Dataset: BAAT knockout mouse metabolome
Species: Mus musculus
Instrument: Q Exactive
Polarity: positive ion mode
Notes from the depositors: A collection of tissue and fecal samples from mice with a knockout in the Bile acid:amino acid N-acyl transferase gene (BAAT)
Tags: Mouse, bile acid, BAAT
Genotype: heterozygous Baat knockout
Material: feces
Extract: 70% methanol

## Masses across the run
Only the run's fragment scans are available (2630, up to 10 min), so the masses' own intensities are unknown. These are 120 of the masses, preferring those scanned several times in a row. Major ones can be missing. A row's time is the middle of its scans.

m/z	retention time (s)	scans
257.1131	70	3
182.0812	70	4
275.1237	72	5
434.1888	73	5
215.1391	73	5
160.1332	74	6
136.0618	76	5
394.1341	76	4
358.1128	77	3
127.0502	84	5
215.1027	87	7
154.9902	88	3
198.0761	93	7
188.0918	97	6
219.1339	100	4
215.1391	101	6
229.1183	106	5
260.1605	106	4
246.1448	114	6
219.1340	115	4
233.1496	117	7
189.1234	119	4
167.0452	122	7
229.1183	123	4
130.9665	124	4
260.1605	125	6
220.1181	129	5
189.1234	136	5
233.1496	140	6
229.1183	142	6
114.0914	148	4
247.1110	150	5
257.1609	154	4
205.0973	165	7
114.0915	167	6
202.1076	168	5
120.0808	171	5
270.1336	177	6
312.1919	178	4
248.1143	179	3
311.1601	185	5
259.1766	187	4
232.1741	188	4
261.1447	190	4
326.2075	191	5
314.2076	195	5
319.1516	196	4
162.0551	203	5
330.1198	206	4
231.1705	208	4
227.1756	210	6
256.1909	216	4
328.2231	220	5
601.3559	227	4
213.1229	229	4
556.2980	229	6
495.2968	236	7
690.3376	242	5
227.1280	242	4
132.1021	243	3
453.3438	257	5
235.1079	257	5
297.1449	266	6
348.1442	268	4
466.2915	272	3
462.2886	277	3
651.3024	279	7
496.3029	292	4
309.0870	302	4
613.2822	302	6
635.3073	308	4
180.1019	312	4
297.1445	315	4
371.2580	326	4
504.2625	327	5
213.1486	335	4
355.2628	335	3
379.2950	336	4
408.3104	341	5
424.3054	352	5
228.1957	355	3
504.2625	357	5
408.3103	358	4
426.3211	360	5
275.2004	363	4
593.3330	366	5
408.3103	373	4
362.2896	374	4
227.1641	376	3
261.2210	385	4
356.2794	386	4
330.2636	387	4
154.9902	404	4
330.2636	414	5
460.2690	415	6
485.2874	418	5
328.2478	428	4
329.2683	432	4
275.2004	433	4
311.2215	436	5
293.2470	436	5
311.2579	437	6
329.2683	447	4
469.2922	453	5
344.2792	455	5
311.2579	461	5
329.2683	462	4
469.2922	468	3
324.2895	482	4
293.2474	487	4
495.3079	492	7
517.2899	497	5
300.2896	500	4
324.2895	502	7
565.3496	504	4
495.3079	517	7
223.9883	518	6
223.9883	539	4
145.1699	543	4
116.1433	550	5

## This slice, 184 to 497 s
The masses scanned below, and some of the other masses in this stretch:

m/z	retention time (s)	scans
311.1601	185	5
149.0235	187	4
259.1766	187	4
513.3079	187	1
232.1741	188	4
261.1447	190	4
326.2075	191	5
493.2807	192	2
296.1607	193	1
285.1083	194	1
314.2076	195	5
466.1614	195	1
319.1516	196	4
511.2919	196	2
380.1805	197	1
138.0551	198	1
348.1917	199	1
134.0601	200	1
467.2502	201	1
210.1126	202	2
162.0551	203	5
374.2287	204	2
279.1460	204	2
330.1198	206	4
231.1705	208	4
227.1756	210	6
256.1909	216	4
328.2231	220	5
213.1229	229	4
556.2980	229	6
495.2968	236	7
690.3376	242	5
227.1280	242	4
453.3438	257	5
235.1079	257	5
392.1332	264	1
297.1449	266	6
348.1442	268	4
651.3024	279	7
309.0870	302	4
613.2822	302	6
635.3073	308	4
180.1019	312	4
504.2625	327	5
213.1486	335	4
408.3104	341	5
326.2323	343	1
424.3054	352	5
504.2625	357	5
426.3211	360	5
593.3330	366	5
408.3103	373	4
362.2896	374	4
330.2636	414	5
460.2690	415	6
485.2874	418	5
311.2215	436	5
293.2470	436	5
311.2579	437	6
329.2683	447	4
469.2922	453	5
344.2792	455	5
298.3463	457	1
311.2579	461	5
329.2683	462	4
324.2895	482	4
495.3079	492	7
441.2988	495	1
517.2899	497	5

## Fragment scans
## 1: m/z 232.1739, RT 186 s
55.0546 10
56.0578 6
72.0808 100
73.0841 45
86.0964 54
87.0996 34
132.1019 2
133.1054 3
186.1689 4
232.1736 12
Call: [M+H]+ of C11H22N2O3; a weak lead is ValylIsoleucine, CCC(C)C(NC(=O)C(N)C(C)C)C(=O)O or something close to it. (p = 0.51) Likely class: Carboxylic acids and derivatives. What was isolated is the M+1 isotope of that ion.

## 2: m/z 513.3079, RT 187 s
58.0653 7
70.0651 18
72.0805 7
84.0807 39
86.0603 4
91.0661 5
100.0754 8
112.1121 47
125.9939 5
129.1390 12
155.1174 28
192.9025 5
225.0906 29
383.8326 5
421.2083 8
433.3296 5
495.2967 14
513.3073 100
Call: Neutral losses: H2O to 495.2967. Fragments with one fitting formula: 155.1174 C8H15N2O+, 129.1390 C7H17N2+, 112.1121 C7H14N+, 100.0754 C5H10NO+, 86.0603 C4H8NO+, 84.0807 C5H10N+, 72.0805 C4H10N+, 70.0651 C4H8N+, 58.0653 C3H8N+. Possible markers: 84.0807 (lysine or pipecolate immonium), 70.0651 (proline immonium). Ranked ion formulas (unconfirmed): C28H41N4O5+ 0.13; C31H42N2NaO3+ 0.10. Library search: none.

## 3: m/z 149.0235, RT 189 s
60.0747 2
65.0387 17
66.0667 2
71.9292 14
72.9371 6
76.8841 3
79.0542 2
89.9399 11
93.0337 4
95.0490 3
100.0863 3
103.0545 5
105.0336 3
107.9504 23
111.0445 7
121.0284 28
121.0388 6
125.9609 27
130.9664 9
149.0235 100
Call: Likely inorganic or metal-containing ion. (p = 0.80)

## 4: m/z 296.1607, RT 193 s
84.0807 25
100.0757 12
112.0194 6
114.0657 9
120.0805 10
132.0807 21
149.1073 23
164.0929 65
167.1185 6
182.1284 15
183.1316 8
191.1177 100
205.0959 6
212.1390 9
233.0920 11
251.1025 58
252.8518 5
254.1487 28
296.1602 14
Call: Tentative composition C14H22N3O4+. Another ion of the same compound would help confirm this. (p = 0.60).
Peaks:
84.0807: C5H10N+
100.0757: C5H10NO+ (C9H12N2O3 lost)
114.0657: C4H8N3O+ (C10H14O3 lost)
120.0805: C8H10N+ (C6H12N2O4 lost)
132.0807: C9H10N+ (C5H12N2O4 lost)
149.1073: C9H13N2+ (C5H9NO4 lost)
167.1185: C9H15N2O+ (C5H7NO3 lost)
182.1284: C9H16N3O+ (C5H6O3 lost)
191.1177: C11H15N2O+ (C3H7NO3 lost)
212.1390: C10H18N3O2+ (C4H4O2 lost)
233.0920: C12H13N2O3+
251.1025: C12H15N2O4+ (C2H7N lost)
296.1602: C14H22N3O4+ (precursor)

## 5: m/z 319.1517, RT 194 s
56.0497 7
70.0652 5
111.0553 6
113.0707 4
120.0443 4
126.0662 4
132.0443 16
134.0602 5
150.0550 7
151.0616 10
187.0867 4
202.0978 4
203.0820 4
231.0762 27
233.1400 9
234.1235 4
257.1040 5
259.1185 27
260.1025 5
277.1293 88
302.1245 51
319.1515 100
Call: Tentative composition C14H19N6O3+. A better scan would help confirm this. (p = 0.74).
Peaks:
56.0497: C3H6N+
70.0652: C4H8N+
111.0553: C5H7N2O+
113.0707: C5H9N2O+
120.0443: C7H6NO+ (C7H13N5O2 lost)
126.0662: C5H8N3O+ (C9H11N3O2 lost)
132.0443: C8H6NO+ (C6H13N5O2 lost)
134.0602: C8H8NO+ (C6H11N5O2 lost)
150.0550: C8H8NO2+ (C6H11N5O lost)
151.0616: C6H7N4O+ (C8H12N2O2 lost)
187.0867: C11H11N2O+ (C3H8N4O2 lost)
202.0978: C11H12N3O+ (C3H7N3O2 lost)
203.0820: C11H11N2O2+ (C3H8N4O lost)
231.0762: C12H11N2O3+ (C2H8N4 lost)
233.1400: C12H17N4O+ (C2H2N2O2 lost)
234.1235: C12H16N3O2+ (C2H3N3O lost)
257.1040: C13H13N4O2+ (CH6N2O lost)
259.1185: C13H15N4O2+ (CH4N2O lost)
260.1025: C13H14N3O3+ (CH5N3 lost)
277.1293: C13H17N4O3+ (CH2N2 lost)
302.1245: C14H16N5O3+ (NH3 lost)
319.1515: C14H19N6O3+ (precursor)

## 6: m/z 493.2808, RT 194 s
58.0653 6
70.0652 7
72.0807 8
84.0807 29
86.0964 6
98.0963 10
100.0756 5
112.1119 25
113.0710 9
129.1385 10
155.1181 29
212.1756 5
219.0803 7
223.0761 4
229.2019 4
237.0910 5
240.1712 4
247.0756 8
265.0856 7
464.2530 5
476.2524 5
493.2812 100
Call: [M+H]+ of C28H36N4O4; a weak lead is O=C1CC2NCCCNCCCCN(CCCN1)C(=O)C1c3c(cccc32)OC1c1ccc(O)cc1 or something close to it. (p = 0.51).
Peaks:
58.0653: C3H8N+
70.0652: C4H8N+
72.0807: C4H10N+
84.0807: C5H10N+
86.0964: C5H12N+
98.0963: C6H12N+
100.0756: C5H10NO+
112.1119: C7H14N+
113.0710: C5H9N2O+
129.1385: C7H17N2+
155.1181: C8H15N2O+
212.1756: C11H22N3O+
219.0803: C16H11O+
223.0761: C15H11O2+
229.2019: C11H25N4O+
237.0910: C16H13O2+
240.1712: C12H22N3O2+
247.0756: C17H11O2+
265.0856: C17H13O3+
464.2530: C27H34N3O4+ (CH3N lost)
493.2812: C28H37N4O4+ (precursor)

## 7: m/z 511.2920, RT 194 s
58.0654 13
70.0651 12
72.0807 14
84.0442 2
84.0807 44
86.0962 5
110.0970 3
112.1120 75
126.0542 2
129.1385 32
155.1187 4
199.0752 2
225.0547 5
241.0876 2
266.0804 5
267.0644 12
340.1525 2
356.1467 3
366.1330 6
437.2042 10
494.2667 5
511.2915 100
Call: Tentative composition C28H39N4O5+. Another ion of the same compound would help confirm this. (p = 0.71).
Peaks:
58.0654: C3H8N+
70.0651: C4H8N+
72.0807: C4H10N+
84.0807: C5H10N+
86.0962: C5H12N+
110.0970: C7H12N+
112.1120: C7H14N+
129.1385: C7H17N2+
155.1187: C8H15N2O+
225.0547: C14H9O3+
266.0804: C16H12NO3+
267.0644: C16H11O4+
366.1330: C21H20NO5+ (C7H19N3 lost)
511.2915: C28H39N4O5+ (precursor)

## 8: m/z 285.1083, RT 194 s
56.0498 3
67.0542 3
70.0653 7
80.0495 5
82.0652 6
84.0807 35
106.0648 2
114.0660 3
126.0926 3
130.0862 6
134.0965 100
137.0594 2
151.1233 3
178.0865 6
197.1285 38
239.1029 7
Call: Ranked ion formulas (unconfirmed): C12H17N2O6+ 0.90. The first would be C12H16N2O6 as [M+H]+. If C12H17N2O6+: assigned product ions: 239.1029 C11H15N2O4+, 197.1285 C10H17N2O2+, 178.0865 C10H12NO2+, 134.0965 C9H12N+, 130.0862 C6H12NO2+, 84.0807 C5H10N+, 82.0652 C5H8N+, 80.0495 C5H6N+, 70.0653 C4H8N+. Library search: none.

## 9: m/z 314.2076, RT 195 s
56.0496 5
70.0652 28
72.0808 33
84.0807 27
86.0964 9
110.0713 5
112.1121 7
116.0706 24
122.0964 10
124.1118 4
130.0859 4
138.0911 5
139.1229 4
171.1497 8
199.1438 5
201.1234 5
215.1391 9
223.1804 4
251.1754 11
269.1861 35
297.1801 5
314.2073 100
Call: The ion is C15H28N3O4+. (p = 0.95). Likely class: Carboxylic acids and derivatives. A better scan would help confirm this.
Peaks:
56.0496: C3H6N+
70.0652: C4H8N+
72.0808: C4H10N+
84.0807: C5H10N+
86.0964: C5H12N+
110.0713: C5H8N3+
112.1121: C7H14N+
116.0706: C5H10NO2+ (C10H18N2O2 lost)
122.0964: C8H12N+ (C7H16N2O4 lost)
124.1118: C8H14N+ (C7H14N2O4 lost)
130.0859: C6H12NO2+ (C9H16N2O2 lost)
138.0911: C8H12NO+ (C7H16N2O3 lost)
139.1229: C8H15N2+ (C7H13NO4 lost)
171.1497: C9H19N2O+ (C6H9NO3 lost)
199.1438: C10H19N2O2+ (C5H9NO2 lost)
201.1234: C9H17N2O3+ (C6H11NO lost)
215.1391: C10H19N2O3+ (C5H9NO lost)
223.1804: C13H23N2O+ (C2H5NO3 lost)
251.1754: C14H23N2O2+ (CH5NO2 lost)
269.1861: C14H25N2O3+ (CH3NO lost)
297.1801: C15H25N2O4+ (NH3 lost)
314.2073: C15H28N3O4+ (precursor)

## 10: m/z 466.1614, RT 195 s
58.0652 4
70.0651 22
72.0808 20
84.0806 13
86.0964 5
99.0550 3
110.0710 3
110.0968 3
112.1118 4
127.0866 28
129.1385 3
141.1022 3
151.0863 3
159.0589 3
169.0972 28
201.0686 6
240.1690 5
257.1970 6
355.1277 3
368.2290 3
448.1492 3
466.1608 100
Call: Fragments with one fitting formula: 169.0972 C8H13N2O2+, 151.0863 C8H11N2O+, 141.1022 C7H13N2O+, 129.1385 C7H17N2+, 127.0866 C6H11N2O+, 112.1118 C7H14N+, 110.0968 C7H12N+, 110.0710 C5H8N3+, 99.0550 C4H7N2O+, 86.0964 C5H12N+, 84.0806 C5H10N+, 72.0808 C4H10N+, 70.0651 C4H8N+, 58.0652 C3H8N+. Possible markers: 86.0964 (leucine or isoleucine immonium), 84.0806 (lysine or pipecolate immonium), 70.0651 (proline immonium). No formula scored well. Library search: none.

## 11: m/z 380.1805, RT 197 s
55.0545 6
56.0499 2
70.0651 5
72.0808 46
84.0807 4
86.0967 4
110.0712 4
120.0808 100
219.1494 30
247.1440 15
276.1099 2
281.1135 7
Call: [M+H]+ of C18H25N3O6; a weak lead is Val-Phe-Asp, CC(C)C(N)C(=O)NC(Cc1ccccc1)C(=O)NC(CC(=O)O)C(=O)O or something close to it. (p = 0.64). Likely class: Polypeptides.
Peaks:
55.0545: C4H7+
70.0651: C4H8N+
72.0808: C4H10N+
84.0807: C5H10N+
86.0967: C5H12N+
120.0808: C8H10N+
219.1494: C13H19N2O+ (C5H7NO5 lost)
247.1440: C14H19N2O2+ (C4H7NO4 lost)
281.1135: C13H17N2O5+ (C5H9NO lost)

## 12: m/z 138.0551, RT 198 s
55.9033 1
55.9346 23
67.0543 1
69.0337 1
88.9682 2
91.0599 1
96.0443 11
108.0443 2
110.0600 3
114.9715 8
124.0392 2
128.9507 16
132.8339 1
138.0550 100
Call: The ion is C7H8NO2+.

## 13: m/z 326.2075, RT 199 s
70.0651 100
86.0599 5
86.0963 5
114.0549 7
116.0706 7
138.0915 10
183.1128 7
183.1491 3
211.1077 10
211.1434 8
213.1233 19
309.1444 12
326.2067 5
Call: [M+H]+ of C16H27N3O4; a weak lead is Ile-Pro-Pro, CCC(C)C(N)C(=O)N1CCCC1C(=O)N1CCCC1C(=O)O or something close to it. (p = 0.51). Likely class: Polypeptides.
Possible structures for C16H27N3O4 [M+H]+ (probability):
Ile-Pro-Pro, CCC(C)C(N)C(=O)N1CCCC1C(=O)N1CCCC1C(=O)O 34%
Leu-Pro-Pro, CC(C)CC(N)C(=O)N1CCCC1C(=O)N1CCCC1C(=O)O 30%
other 36%
Peaks:
70.0651: C4H8N+
86.0599: C4H8NO+
86.0963: C5H12N+
114.0549: C5H8NO2+
116.0706: C5H10NO2+
138.0915: C8H12NO+ (C8H16N2O3 lost)
183.1128: C9H15N2O2+ (C7H13NO2 lost)
211.1077: C10H15N2O3+ (C6H13NO lost)
211.1434: C11H19N2O2+ (C5H9NO2 lost)
213.1233: C10H17N2O3+ (C6H11NO lost)
326.2067: C16H28N3O4+ (precursor)

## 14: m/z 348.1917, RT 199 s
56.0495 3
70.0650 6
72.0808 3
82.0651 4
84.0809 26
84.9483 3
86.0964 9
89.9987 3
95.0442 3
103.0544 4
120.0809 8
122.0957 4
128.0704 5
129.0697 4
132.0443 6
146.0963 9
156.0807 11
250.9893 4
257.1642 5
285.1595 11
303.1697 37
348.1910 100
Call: The ion is C18H26N3O4+. Another ion of the same compound would help confirm this. (p = 0.93).
Peaks:
56.0495: C3H6N+
70.0650: C4H8N+
72.0808: C4H10N+
82.0651: C5H8N+
84.0809: C5H10N+
86.0964: C5H12N+
103.0544: C8H7+
120.0809: C8H10N+
122.0957: C8H12N+
128.0704: C6H10NO2+
129.0697: C10H9+
132.0443: C8H6NO+
146.0963: C10H12N+
156.0807: C11H10N+ (C7H16N2O4 lost)
257.1642: C16H21N2O+ (C2H5NO3 lost)
285.1595: C17H21N2O2+ (CH5NO2 lost)
303.1697: C17H23N2O3+ (CH3NO lost)
348.1910: C18H26N3O4+ (precursor)

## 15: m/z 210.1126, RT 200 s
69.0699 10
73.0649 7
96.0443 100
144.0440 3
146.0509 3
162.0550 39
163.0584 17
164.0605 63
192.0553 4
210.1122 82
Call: Tentative composition C11H16NO3+. (p = 0.76).
Possible structures for C11H15NO3 [M+H]+ (probability):
2-(3-hydroxypyridin-1-ium-1-yl)-4-methylpentanoate, CC(C)CC(C(=O)[O-])[n+]1cccc(O)c1 14%
other 86%
Peaks:
69.0699: C5H9+ (C6H7NO3 lost)
73.0649: C4H9O+ (C7H7NO2 lost)
96.0443: C5H6NO+ (C6H10O2 lost)
162.0550: C9H8NO2+
210.1122: C11H16NO3+ (precursor)

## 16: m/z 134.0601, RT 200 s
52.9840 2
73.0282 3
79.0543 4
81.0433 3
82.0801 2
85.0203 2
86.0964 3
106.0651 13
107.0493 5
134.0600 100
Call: Ion C8H8NO+, likely [M+H]+ of C8H7NO; structure open. A better scan would help confirm this. (p = 0.72).
Possible structures for C8H7NO [M+H]+ (probability):
2-Oxindole, O=C1Cc2ccccc2N1 16%
4-(2H-azirin-3-yl)phenol, Oc1ccc(C2=NC2)cc1 3%
other 81%
Peaks:
79.0543: C6H7+ (C2HNO lost)
106.0651: C7H8N+ (CO lost)
107.0493: C7H7O+ (HCN lost)
134.0600: C8H8NO+ (precursor)

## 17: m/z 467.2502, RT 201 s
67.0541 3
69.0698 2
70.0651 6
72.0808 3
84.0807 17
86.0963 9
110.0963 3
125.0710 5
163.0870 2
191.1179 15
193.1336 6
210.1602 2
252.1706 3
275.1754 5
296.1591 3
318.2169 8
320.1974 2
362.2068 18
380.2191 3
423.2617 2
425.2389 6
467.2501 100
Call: Tentative composition C22H35N4O7+. (p = 0.66). Likely class: Carboxylic acids and derivatives.
Possible structures for C22H34N4O7 [M+H]+ (probability):
CC(=O)NC(CCCCN=c1ccn(CCCCC(NC(C)=O)C(=O)O)c(C)c1O)C(=O)O 11%
other 89%
Peaks:
67.0541: C5H7+
69.0698: C5H9+
70.0651: C4H8N+
72.0808: C4H10N+
84.0807: C5H10N+
86.0963: C5H12N+
110.0963: C7H12N+
125.0710: C6H9N2O+
163.0870: C9H11N2O+
191.1179: C11H15N2O+
193.1336: C11H17N2O+
210.1602: C11H20N3O+
252.1706: C13H22N3O2+
275.1754: C16H23N2O2+ (C6H12N2O5 lost)
318.2169: C18H28N3O2+ (C4H7NO5 lost)
320.1974: C17H26N3O3+ (C5H9NO4 lost)
362.2068: C19H28N3O4+ (C3H7NO3 lost)
425.2389: C20H33N4O6+ (C2H2O lost)
467.2501: C22H35N4O7+ (precursor)

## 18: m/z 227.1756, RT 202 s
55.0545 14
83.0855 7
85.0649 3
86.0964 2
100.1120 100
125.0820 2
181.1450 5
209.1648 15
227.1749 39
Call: Tentative composition C12H23N2O2+. (p = 0.86).
Peaks:
55.0545: C4H7+ (C8H16N2O2 lost)
83.0855: C6H11+ (C6H12N2O2 lost)
100.1120: C6H14N+ (C6H9NO2 lost)
209.1648: C12H21N2O+ (H2O lost)
227.1749: C12H23N2O2+ (precursor)

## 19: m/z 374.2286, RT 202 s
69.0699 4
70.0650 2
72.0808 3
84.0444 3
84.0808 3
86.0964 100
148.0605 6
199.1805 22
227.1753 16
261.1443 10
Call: [M+H]+ of C17H31N3O6; a weak lead is Ile-Ile-Glu, CCC(C)C(N)C(=O)NC(C(=O)NC(CCC(=O)O)C(=O)O)C(C)CC or something close to it. (p = 0.51).
Possible structures for C17H31N3O6 [M+H]+ (probability):
Ile-Ile-Glu, CCC(C)C(N)C(=O)NC(C(=O)NC(CCC(=O)O)C(=O)O)C(C)CC 17%
Leu-Leu-Glu, CC(C)CC(N)C(=O)NC(CC(C)C)C(=O)NC(CCC(=O)O)C(=O)O 10%
Ile-Leu-Glu, CCC(C)C(N)C(=O)NC(CC(C)C)C(=O)NC(CCC(=O)O)C(=O)O 7%
Leu-Ile-Glu, CCC(C)C(NC(=O)C(N)CC(C)C)C(=O)NC(CCC(=O)O)C(=O)O 5%
other 61%
Peaks:
69.0699: C5H9+
86.0964: C5H12N+
148.0605: C5H10NO4+
199.1805: C11H23N2O+ (C6H9NO5 lost)
227.1753: C12H23N2O2+ (C5H9NO4 lost)
261.1443: C11H21N2O5+ (C6H11NO lost)

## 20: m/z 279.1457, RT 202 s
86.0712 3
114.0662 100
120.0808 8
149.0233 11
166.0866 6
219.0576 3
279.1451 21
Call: Likely CN(CC(=O)NC(Cc1ccccc1)C(=O)O)C(=N)N or a close isomer (C13H18N4O3, [M+H]+). (p = 0.71).
Peaks:
114.0662: C4H8N3O+ (C9H11NO2 lost)
120.0808: C8H10N+ (C5H9N3O3 lost)
149.0233: C8H5O3+ (C5H14N4 lost)
166.0866: C9H12NO2+ (C4H7N3O lost)
279.1451: C13H19N4O3+ (precursor)

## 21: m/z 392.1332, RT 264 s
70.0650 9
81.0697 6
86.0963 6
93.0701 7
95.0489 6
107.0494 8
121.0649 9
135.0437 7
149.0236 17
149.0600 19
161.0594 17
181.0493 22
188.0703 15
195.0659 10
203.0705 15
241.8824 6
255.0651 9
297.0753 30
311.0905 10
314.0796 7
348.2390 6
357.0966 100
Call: Ion C19H22NO8+, likely [M+NH4]+ of C19H18O8; structure open. (p = 0.93).
Peaks:
81.0697: C6H9+
93.0701: C7H9+
95.0489: C6H7O+
107.0494: C7H7O+
121.0649: C8H9O+
135.0437: C8H7O2+
149.0236: C8H5O3+
149.0600: C9H9O2+
161.0594: C10H9O2+
181.0493: C9H9O4+
188.0703: C11H10NO2+
195.0659: C10H11O4+ (C9H11NO4 lost)
203.0705: C12H11O3+ (C7H11NO5 lost)
255.0651: C15H11O4+ (C4H11NO4 lost)
297.0753: C17H13O5+
311.0905: C18H15O5+
357.0966: C19H17O7+ (H2O + NH3 lost)

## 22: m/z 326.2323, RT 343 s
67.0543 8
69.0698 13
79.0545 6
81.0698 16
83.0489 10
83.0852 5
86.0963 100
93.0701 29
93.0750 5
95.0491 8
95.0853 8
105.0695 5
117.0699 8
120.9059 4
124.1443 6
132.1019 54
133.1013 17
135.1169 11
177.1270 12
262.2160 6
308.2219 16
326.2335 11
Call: Level 3: related to FA 11:1 amide of leucine, with +CO (+27.9949 Da). 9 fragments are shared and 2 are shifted. Formula C18H31NO4, [M+H]+. Treat the relationship as a lead only.
Peaks:
67.0543: C5H7+
69.0698: C5H9+
79.0545: C6H7+
81.0698: C6H9+
83.0489: C5H7O+
83.0852: C6H11+
86.0963: C5H12N+
93.0701: C7H9+
95.0491: C6H7O+
95.0853: C7H11+
132.1019: C6H14NO2+ (C12H18O2 lost)
177.1270: C12H17O+ (C6H15NO3 lost)
326.2335: C18H32NO4+ (precursor)

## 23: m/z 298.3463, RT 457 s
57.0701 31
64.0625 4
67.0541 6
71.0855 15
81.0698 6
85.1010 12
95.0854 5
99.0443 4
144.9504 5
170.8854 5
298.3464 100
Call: The ion is C20H44N+. (p = 1.00). Likely class: Organonitrogen compounds.
Peaks:
57.0701: C4H9+
71.0855: C5H11+
85.1010: C6H13+
298.3464: C20H44N+ (precursor)

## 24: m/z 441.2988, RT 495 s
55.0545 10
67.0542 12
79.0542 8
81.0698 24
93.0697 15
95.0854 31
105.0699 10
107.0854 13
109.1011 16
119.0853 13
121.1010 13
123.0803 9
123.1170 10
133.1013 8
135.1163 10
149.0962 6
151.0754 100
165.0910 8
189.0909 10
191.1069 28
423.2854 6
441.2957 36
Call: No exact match. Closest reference: 5-[(Z)-14-(3,5-dihydroxyphenyl)tetradec-8-enyl]benzene-1,3-diol, Oc1cc(O)cc(CCCCCC=CCCCCCCCc2cc(O)cc(O)c2)c1 ([M+H]+ 413.2686), shifted by +28.0313 (+C2H4). 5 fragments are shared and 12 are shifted. Likely C28H40O4, observed as [M+H]+. The scaffold is a hypothesis.
Peaks:
55.0545: C4H7+
67.0542: C5H7+
79.0542: C6H7+
81.0698: C6H9+
93.0697: C7H9+
95.0854: C7H11+
105.0699: C8H9+
107.0854: C8H11+
109.1011: C8H13+
119.0853: C9H11+
121.1010: C9H13+
123.0803: C8H11O+
123.1170: C9H15+
133.1013: C10H13+
135.1163: C10H15+
149.0962: C10H13O+
151.0754: C9H11O2+
165.0910: C10H13O2+
191.1069: C12H15O2+
441.2957: C28H41O4+ (precursor)

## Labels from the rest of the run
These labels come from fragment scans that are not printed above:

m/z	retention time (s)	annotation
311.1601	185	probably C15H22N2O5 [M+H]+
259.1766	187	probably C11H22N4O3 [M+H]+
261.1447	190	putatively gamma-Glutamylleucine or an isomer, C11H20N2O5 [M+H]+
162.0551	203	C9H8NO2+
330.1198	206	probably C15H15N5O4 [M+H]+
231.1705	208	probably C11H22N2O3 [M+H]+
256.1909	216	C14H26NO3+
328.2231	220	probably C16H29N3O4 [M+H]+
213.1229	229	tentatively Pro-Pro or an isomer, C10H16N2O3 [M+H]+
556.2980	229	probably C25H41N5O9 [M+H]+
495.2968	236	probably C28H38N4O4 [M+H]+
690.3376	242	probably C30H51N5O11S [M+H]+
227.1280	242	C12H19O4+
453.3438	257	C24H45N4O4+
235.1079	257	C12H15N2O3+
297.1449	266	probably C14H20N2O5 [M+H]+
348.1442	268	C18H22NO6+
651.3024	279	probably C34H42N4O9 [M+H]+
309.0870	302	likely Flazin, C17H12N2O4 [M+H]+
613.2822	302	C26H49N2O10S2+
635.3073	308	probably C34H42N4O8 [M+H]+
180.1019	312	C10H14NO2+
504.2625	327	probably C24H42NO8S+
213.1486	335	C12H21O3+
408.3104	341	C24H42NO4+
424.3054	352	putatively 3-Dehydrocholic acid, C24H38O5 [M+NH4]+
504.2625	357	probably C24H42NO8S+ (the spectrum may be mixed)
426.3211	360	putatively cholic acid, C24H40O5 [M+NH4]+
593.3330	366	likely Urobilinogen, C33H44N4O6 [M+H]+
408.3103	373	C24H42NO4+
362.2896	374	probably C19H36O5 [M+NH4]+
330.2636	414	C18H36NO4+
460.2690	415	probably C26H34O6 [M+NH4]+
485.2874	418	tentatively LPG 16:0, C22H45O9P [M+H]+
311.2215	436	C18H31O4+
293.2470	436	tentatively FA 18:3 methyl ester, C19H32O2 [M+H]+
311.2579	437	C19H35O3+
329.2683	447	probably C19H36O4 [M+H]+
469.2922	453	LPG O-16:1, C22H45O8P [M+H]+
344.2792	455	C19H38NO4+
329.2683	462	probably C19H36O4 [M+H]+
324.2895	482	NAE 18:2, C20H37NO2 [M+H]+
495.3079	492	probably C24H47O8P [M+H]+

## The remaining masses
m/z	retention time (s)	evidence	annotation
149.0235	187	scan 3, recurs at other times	probably an inorganic or metal-containing ion (perhaps background, or a peak's tail)
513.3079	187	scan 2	unassigned
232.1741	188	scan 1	perhaps an isotope peak of C11H23N2O3+
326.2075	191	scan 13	tentatively Ile-Pro-Pro or an isomer, C16H27N3O4 [M+H]+
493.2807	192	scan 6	tentatively O=C1CC2NCCCNCCCCN(CCCN1)C(=O)C1c3c(cccc32)OC1c1ccc(O)cc1 or an isomer, C28H36N4O4 [M+H]+
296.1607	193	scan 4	tentatively C14H22N3O4+
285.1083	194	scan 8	unassigned
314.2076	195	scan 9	probably C15H28N3O4+
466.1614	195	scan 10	unassigned
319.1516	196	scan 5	tentatively C14H19N6O3+
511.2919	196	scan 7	tentatively C28H39N4O5+
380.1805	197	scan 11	tentatively Val-Phe-Asp or an isomer, C18H25N3O6 [M+H]+
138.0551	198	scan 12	probably C7H8NO2+
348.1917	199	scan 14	probably C18H26N3O4+
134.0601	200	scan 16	probably C8H7NO [M+H]+
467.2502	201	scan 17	tentatively C22H35N4O7+
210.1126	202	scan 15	tentatively C11H16NO3+
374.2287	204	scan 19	tentatively Ile-Ile-Glu or an isomer, C17H31N3O6 [M+H]+
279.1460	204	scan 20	likely CN(CC(=O)NC(Cc1ccccc1)C(=O)O)C(=N)N or an isomer, C13H18N4O3 [M+H]+
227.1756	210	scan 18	tentatively C12H23N2O2+
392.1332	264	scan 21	probably C19H18O8 [M+NH4]+
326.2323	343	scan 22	probably C18H31NO4 [M+H]+
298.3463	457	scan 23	C20H44N+
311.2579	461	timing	probably [M+H-H2O]+ of the molecule that gives 329.2683 (C19H36O4)
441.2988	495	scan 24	probably C28H40O4 [M+H]+
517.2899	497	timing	probably [M+Na]+ of the molecule that gives 495.3079 (C24H47O8P)

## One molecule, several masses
- At 462 s, 2 masses probably come from one molecule, C19H36O4: 329.2683 [M+H]+ and 311.2579 [M+H-H2O]+.
- At 492 s, 2 masses probably come from one molecule, C24H47O8P: 495.3079 [M+H]+ and 517.2899 [M+Na]+.